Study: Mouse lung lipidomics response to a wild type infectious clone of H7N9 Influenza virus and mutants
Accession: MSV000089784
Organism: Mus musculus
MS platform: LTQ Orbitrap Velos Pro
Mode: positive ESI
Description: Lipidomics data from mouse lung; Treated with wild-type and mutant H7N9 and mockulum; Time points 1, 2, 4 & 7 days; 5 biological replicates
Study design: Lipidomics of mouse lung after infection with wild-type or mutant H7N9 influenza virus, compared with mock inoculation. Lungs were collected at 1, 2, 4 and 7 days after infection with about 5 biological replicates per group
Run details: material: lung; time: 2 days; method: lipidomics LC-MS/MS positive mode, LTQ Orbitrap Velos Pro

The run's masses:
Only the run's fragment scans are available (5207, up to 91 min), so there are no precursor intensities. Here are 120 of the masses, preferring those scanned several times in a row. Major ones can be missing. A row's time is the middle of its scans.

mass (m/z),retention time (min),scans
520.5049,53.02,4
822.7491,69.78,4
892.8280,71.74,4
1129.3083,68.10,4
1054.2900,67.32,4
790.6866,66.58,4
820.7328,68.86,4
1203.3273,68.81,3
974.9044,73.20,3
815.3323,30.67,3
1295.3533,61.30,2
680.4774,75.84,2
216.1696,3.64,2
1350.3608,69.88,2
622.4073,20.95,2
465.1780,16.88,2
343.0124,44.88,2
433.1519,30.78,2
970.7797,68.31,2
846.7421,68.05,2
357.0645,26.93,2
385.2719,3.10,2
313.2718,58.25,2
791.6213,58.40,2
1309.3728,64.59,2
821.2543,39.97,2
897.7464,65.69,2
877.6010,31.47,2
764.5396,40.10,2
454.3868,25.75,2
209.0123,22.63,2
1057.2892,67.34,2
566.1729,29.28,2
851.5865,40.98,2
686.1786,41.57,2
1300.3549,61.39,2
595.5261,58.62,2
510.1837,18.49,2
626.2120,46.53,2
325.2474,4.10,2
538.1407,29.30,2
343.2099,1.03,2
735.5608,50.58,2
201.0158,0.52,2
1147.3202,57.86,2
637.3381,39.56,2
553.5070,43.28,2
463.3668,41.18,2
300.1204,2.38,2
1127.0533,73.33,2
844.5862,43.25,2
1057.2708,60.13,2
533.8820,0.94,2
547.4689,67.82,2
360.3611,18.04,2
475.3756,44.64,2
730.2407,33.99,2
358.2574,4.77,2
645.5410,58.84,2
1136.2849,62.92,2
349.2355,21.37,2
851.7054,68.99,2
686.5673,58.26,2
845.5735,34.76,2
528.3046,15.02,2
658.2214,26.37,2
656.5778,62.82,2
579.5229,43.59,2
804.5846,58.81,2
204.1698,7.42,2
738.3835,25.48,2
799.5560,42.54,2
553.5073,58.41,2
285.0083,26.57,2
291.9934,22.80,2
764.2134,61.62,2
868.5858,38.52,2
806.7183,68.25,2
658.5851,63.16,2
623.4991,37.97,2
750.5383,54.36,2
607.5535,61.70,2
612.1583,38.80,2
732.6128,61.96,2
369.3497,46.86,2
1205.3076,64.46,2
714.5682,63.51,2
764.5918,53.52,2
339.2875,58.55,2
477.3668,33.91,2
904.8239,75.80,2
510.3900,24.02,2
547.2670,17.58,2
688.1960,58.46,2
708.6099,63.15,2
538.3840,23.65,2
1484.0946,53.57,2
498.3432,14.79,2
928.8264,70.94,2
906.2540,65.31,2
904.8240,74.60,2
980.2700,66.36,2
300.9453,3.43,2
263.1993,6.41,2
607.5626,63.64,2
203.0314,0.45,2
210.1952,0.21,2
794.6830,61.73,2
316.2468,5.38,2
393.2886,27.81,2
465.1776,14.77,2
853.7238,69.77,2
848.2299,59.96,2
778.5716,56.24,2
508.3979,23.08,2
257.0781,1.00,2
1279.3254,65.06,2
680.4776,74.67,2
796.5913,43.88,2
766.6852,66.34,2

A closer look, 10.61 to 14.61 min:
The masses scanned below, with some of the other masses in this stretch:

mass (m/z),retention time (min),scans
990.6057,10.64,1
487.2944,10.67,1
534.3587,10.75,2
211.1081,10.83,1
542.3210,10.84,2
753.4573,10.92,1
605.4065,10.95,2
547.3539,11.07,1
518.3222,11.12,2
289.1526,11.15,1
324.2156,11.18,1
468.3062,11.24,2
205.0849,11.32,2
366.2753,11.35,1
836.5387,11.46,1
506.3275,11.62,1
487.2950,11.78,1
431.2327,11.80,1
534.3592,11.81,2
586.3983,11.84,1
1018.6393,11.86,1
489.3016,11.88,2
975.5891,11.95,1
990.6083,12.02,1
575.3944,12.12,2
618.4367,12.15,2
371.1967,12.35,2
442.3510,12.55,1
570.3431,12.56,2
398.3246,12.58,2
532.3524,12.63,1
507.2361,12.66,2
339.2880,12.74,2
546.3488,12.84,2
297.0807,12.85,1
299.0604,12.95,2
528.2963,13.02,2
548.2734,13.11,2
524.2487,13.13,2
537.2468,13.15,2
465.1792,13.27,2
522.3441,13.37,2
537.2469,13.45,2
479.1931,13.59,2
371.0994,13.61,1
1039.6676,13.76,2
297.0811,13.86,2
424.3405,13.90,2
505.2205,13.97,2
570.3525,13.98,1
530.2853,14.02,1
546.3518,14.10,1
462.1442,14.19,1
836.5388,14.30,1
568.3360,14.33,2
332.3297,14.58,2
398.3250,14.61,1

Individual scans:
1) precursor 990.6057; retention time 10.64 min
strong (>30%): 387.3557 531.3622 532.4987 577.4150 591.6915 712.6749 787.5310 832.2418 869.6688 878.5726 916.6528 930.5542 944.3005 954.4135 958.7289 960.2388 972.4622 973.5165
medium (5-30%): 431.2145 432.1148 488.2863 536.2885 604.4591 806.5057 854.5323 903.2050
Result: Composition C58H90NO8P2+; not identified further. This ion alone may not settle the call. Some main peaks are unassigned, so the spectrum may be mixed.

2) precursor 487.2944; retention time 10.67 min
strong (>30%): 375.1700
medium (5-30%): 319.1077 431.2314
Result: C29H44O4P+; most likely C29H43O4P as [M+H]+. No structure assigned.
Peak formulas, by exact mass:
319.1077 = C17H20O4P+ (loss of C12H24)
375.1700 = C21H28O4P+ (loss of C8H16)
431.2314 = C25H36O4P+ (loss of C4H8)
Ranked candidates for C29H43O4P [M+H]+:
0.52 CC(C)(C)c1cc2c(c(C(C)(C)C)c1)OP(=O)(O)Oc1c(cc(C(C)(C)C)cc1C(C)(C)C)C2
0.04 CC(C)(C)c1ccc2c(C(C)(C)C)c1Cc1c(C(C)(C)C)ccc(c1C(C)(C)C)OP(=O)(O)O2
0.04 COP1(=O)Oc2c(cc(C(C)(C)C)cc2C(C)(C)C)-c2cc(C(C)(C)C)cc(C(C)(C)C)c2O1
0.04 CC(C)(C)c1cc2c(c(C(C)(C)C)c1)Cc1c(cc(C(C)(C)C)cc1C(C)(C)C)OP(=O)(O)O2
0.36 not listed

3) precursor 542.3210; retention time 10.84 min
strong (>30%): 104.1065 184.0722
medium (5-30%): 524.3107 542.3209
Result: Fragments are those of a lysophosphatidylcholine. Mass fits LPC 20:5, C28H48NO7P, as [M+H]+. The chain is known only by its carbons and double bonds.
Peak formulas, by exact mass:
104.1065 = C5H14NO+
184.0722 = C5H15NO4P+
524.3107 = C28H47NO6P+ (loss of H2O)
542.3209 = C28H49NO7P+ precursor

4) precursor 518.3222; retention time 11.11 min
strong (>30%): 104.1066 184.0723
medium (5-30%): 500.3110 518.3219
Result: [M+H]+ of LPC 18:3, C26H48NO7P (rule-based lipid annotation).
Peak formulas, by exact mass:
104.1066 = C5H14NO+
184.0723 = C5H15NO4P+
500.3110 = C26H47NO6P+ (loss of H2O)
518.3219 = C26H49NO7P+ precursor

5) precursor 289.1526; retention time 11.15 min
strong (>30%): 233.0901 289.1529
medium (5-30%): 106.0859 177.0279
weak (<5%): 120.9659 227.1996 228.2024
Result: C12H27NaO4P+; most likely C12H27O4P as [M+Na]+. No structure assigned.
Peak formulas, by exact mass:
177.0279 = C4H11NaO4P+ (loss of C8H16)
233.0901 = C8H19NaO4P+ (loss of C4H8)
289.1529 = C12H27NaO4P+ precursor
Ranked candidates for C12H27O4P [M+Na]+:
0.26 Triisobutyl phosphate, CC(C)COP(=O)(OCC(C)C)OCC(C)C
0.25 Tributyl phosphate, CCCCOP(=O)(OCCCC)OCCCC
0.49 not listed

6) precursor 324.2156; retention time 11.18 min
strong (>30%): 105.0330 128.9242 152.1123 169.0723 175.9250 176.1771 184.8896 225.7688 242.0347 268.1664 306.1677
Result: Ion formula probably C18H30NO4+.

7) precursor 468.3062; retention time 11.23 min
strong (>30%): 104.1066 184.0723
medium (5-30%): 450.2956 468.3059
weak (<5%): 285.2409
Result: lysophosphatidylcholine; LPC 14:0; C22H46NO7P; [M+H]+.
Peak formulas, by exact mass:
104.1066 = C5H14NO+
184.0723 = C5H15NO4P+
285.2409 = C17H33O3+ (loss of C5H14NO4P)
450.2956 = C22H45NO6P+ (loss of H2O)
468.3059 = C22H47NO7P+ precursor

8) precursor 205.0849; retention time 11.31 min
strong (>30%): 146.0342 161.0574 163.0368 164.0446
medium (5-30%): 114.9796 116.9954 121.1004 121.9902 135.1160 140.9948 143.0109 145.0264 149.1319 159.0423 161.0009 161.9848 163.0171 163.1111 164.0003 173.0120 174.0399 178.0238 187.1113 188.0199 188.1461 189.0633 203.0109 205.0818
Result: No formula scored well. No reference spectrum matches.

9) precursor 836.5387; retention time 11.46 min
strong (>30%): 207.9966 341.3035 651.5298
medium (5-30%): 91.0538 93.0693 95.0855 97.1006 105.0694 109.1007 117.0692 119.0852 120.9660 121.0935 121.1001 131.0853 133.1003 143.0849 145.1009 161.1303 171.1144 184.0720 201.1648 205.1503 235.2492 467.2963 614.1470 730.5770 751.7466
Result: Level 3: PS 40:6 | C46H78NO10P | [M+H]+.
Peak formulas, by exact mass:
91.0538 = C7H7+
93.0693 = C7H9+
95.0855 = C7H11+
97.1006 = C7H13+
105.0694 = C8H9+
109.1007 = C8H13+
117.0692 = C9H9+
119.0852 = C9H11+
121.1001 = C9H13+
131.0853 = C10H11+
133.1003 = C10H13+
143.0849 = C11H11+
145.1009 = C11H13+
341.3035 = C21H41O3+
467.2963 = C26H43O7+

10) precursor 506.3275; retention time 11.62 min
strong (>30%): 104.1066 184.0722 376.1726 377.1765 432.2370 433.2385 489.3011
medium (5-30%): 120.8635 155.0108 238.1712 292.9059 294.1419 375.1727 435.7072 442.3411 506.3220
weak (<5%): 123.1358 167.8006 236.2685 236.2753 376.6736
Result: Precursor loses NH3 to 489.3011. By mass alone: 104.1066 C5H14NO+. Often a marker: 104.1066 (choline); isomers are possible. No formula scored well. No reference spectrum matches.

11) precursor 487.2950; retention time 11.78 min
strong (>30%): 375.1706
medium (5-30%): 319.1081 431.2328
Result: C29H44O4P+; most likely C29H43O4P as [M+H]+. No structure assigned.
Peak formulas, by exact mass:
319.1081 = C17H20O4P+ (loss of C12H24)
375.1706 = C21H28O4P+ (loss of C8H16)
431.2328 = C25H36O4P+ (loss of C4H8)
Ranked candidates for C29H43O4P [M+H]+:
0.52 CC(C)(C)c1cc2c(c(C(C)(C)C)c1)OP(=O)(O)Oc1c(cc(C(C)(C)C)cc1C(C)(C)C)C2
0.04 CC(C)(C)c1ccc2c(C(C)(C)C)c1Cc1c(C(C)(C)C)ccc(c1C(C)(C)C)OP(=O)(O)O2
0.04 COP1(=O)Oc2c(cc(C(C)(C)C)cc2C(C)(C)C)-c2cc(C(C)(C)C)cc(C(C)(C)C)c2O1
0.04 CC(C)(C)c1cc2c(c(C(C)(C)C)c1)Cc1c(cc(C(C)(C)C)cc1C(C)(C)C)OP(=O)(O)O2
0.36 not listed

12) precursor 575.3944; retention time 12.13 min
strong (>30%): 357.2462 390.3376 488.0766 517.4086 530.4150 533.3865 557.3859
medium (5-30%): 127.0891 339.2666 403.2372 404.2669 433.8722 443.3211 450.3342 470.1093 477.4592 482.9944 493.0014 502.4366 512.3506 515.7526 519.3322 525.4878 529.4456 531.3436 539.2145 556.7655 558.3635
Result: Precursor loses H2O to 557.3859, C2H2O to 533.3865. No formula scored well. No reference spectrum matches.

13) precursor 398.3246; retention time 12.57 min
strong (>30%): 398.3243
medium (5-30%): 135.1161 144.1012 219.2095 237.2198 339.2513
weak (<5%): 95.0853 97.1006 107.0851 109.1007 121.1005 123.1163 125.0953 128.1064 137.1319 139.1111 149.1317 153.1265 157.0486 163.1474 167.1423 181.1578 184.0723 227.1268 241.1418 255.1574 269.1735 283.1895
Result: Composition C23H44NO4+; not identified further.
Peak formulas, by exact mass:
95.0853 = C7H11+
97.1006 = C7H13+
107.0851 = C8H11+
109.1007 = C8H13+
121.1005 = C9H13+
123.1163 = C9H15+
125.0953 = C8H13O+
128.1064 = C7H14NO+
135.1161 = C10H15+
137.1319 = C10H17+
139.1111 = C9H15O+
144.1012 = C7H14NO2+
149.1317 = C11H17+
153.1265 = C10H17O+
157.0486 = C7H9O4+
163.1474 = C12H19+
167.1423 = C11H19O+
181.1578 = C12H21O+
219.2095 = C16H27+ (loss of C7H17NO4)
227.1268 = C12H19O4+ (loss of C11H25N)
237.2198 = C16H29O+ (loss of C7H15NO3)
241.1418 = C13H21O4+ (loss of C10H23N)
255.1574 = C14H23O4+ (loss of C9H21N)
269.1735 = C15H25O4+ (loss of C8H19N)
283.1895 = C16H27O4+ (loss of C7H17N)
339.2513 = C20H35O4+ (loss of C3H9N)
398.3243 = C23H44NO4+ precursor

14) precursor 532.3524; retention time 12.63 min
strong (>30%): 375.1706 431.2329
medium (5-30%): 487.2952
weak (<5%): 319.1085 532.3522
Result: Precursor loses C2H7N to 487.2952. Formula candidates: C31H51NO4P+, score 0.32. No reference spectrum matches.

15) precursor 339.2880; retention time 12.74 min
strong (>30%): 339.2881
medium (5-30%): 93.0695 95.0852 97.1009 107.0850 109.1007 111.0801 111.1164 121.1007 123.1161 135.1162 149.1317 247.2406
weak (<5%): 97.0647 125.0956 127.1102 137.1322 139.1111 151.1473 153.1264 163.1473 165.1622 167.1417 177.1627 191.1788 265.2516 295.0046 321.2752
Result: Composition C21H39O3+; not identified further.
Peak formulas, by exact mass:
93.0695 = C7H9+
95.0852 = C7H11+
97.0647 = C6H9O+
97.1009 = C7H13+
107.0850 = C8H11+
109.1007 = C8H13+
111.0801 = C7H11O+
111.1164 = C8H15+
121.1007 = C9H13+
123.1161 = C9H15+
125.0956 = C8H13O+
127.1102 = C8H15O+
135.1162 = C10H15+
137.1322 = C10H17+
139.1111 = C9H15O+
149.1317 = C11H17+ (loss of C10H22O3)
151.1473 = C11H19+ (loss of C10H20O3)
153.1264 = C10H17O+ (loss of C11H22O2)
163.1473 = C12H19+ (loss of C9H20O3)
165.1622 = C12H21+ (loss of C9H18O3)
167.1417 = C11H19O+ (loss of C10H20O2)
177.1627 = C13H21+ (loss of C8H18O3)
191.1788 = C14H23+ (loss of C7H16O3)
247.2406 = C18H31+ (loss of C3H8O3)
265.2516 = C18H33O+ (loss of C3H6O2)
339.2881 = C21H39O3+ precursor

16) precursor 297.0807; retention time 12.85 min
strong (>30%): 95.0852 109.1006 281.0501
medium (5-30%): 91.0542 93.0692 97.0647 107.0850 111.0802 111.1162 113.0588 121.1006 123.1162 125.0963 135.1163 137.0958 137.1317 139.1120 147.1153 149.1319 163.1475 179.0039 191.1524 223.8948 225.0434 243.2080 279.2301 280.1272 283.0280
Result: Likely siloxane background ion. A better scan would help confirm this.

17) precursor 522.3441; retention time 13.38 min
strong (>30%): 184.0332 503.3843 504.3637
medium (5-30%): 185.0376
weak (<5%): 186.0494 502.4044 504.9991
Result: Composition C26H51NO7P+; not identified further. The selected precursor is its M+2 isotope peak.

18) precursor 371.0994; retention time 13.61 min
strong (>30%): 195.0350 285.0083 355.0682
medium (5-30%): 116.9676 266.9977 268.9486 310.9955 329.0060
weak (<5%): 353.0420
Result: Likely siloxane background ion.

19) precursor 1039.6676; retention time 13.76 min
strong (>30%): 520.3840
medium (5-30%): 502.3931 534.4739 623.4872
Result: Ion formula probably C52H101N2O14P2+. A better scan would help confirm this. Some main peaks are unassigned, so the spectrum may be mixed.

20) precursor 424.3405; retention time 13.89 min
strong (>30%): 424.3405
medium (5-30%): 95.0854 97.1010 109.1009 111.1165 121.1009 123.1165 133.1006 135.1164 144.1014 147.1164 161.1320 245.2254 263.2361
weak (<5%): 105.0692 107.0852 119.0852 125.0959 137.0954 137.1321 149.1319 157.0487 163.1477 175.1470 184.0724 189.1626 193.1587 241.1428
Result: Formula only (level 4): ion C25H46NO4+; adduct uncertain.
Peak formulas, by exact mass:
95.0854 = C7H11+
97.1010 = C7H13+
105.0692 = C8H9+
107.0852 = C8H11+
109.1009 = C8H13+
111.1165 = C8H15+
119.0852 = C9H11+
121.1009 = C9H13+
123.1165 = C9H15+
125.0959 = C8H13O+
133.1006 = C10H13+
135.1164 = C10H15+
137.0954 = C9H13O+
137.1321 = C10H17+
144.1014 = C7H14NO2+
147.1164 = C11H15+
149.1319 = C11H17+
157.0487 = C7H9O4+
161.1320 = C12H17+
163.1477 = C12H19+
175.1470 = C13H19+
189.1626 = C14H21+
193.1587 = C13H21O+
241.1428 = C13H21O4+ (loss of C12H25N)
245.2254 = C18H29+ (loss of C7H17NO4)
263.2361 = C18H31O+ (loss of C7H15NO3)
424.3405 = C25H46NO4+ precursor

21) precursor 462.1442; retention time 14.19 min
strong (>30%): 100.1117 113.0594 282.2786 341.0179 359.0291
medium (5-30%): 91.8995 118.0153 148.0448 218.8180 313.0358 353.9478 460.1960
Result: By mass alone: 113.0594 C6H9O2+, 100.1117 C6H14N+. No formula scored well. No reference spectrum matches.

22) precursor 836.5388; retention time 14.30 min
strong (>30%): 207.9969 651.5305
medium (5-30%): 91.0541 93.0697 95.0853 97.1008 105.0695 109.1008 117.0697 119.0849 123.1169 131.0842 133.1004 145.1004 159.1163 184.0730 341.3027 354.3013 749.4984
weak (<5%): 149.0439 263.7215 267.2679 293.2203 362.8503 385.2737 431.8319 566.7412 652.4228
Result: [M+H]+ of PS 40:6, C46H78NO10P (rule-based lipid annotation). Sum composition; the individual chains are not resolved.
Peak formulas, by exact mass:
91.0541 = C7H7+
93.0697 = C7H9+
95.0853 = C7H11+
97.1008 = C7H13+
105.0695 = C8H9+
109.1008 = C8H13+
117.0697 = C9H9+
119.0849 = C9H11+
123.1169 = C9H15+
131.0842 = C10H11+
133.1004 = C10H13+
145.1004 = C11H13+
149.0439 = C5H9O5+
159.1163 = C12H15+
267.2679 = C18H35O+
341.3027 = C21H41O3+
385.2737 = C25H37O3+

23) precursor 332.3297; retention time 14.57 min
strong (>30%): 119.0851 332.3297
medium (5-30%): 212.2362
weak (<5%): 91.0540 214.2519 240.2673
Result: Composition C23H42N+; not identified further.
Peak formulas, by exact mass:
119.0851 = C9H11+
212.2362 = C14H30N+ (loss of C9H12)
214.2519 = C14H32N+ (loss of C9H10)
332.3297 = C23H42N+ precursor

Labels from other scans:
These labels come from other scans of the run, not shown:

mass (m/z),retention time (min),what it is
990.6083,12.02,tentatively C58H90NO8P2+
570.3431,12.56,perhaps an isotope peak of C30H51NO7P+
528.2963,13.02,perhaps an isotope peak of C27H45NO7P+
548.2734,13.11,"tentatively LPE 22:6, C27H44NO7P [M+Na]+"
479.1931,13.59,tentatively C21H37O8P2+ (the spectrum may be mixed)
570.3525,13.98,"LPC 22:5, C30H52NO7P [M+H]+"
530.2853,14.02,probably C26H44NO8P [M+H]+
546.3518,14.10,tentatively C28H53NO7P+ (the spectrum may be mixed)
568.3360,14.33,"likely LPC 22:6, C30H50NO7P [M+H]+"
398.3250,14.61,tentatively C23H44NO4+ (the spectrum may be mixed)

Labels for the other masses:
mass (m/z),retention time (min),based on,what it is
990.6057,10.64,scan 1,probably C58H90NO8P2+ (the spectrum may be mixed)
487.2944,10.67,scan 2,probably C29H43O4P [M+H]+
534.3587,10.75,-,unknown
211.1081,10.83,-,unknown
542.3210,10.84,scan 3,"LPC 20:5, C28H48NO7P [M+H]+"
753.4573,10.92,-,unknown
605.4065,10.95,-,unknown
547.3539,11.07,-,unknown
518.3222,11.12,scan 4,"LPC 18:3, C26H48NO7P [M+H]+"
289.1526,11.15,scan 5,probably C12H27O4P [M+Na]+
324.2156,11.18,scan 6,tentatively C18H30NO4+
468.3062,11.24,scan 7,"LPC 14:0, C22H46NO7P [M+H]+"
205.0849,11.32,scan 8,unknown
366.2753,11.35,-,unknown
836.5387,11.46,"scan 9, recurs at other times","PS 40:6, C46H78NO10P [M+H]+ (perhaps background, or a peak's tail)"
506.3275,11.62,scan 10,unknown
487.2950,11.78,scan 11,probably C29H43O4P [M+H]+
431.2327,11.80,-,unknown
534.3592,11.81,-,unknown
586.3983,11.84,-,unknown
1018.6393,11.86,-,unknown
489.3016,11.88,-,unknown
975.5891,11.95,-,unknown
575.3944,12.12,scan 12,unknown
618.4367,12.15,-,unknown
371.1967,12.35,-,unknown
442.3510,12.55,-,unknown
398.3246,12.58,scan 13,C23H44NO4+
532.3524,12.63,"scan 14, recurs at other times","unknown (perhaps background, or a peak's tail)"
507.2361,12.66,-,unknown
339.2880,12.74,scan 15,C21H39O3+
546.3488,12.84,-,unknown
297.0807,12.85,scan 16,probably a siloxane background ion
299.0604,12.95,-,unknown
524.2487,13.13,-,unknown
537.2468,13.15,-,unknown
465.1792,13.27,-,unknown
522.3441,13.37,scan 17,perhaps an isotope peak of C26H51NO7P+
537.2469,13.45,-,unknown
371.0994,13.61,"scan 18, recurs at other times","probably a siloxane background ion (perhaps background, or a peak's tail)"
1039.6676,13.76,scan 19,tentatively C52H101N2O14P2+ (the spectrum may be mixed)
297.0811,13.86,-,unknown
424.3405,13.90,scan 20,C25H46NO4+
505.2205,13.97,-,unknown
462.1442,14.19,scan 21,unknown
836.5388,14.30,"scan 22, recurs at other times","PS 40:6, C46H78NO10P [M+H]+ (perhaps background, or a peak's tail)"
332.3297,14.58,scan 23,C23H42N+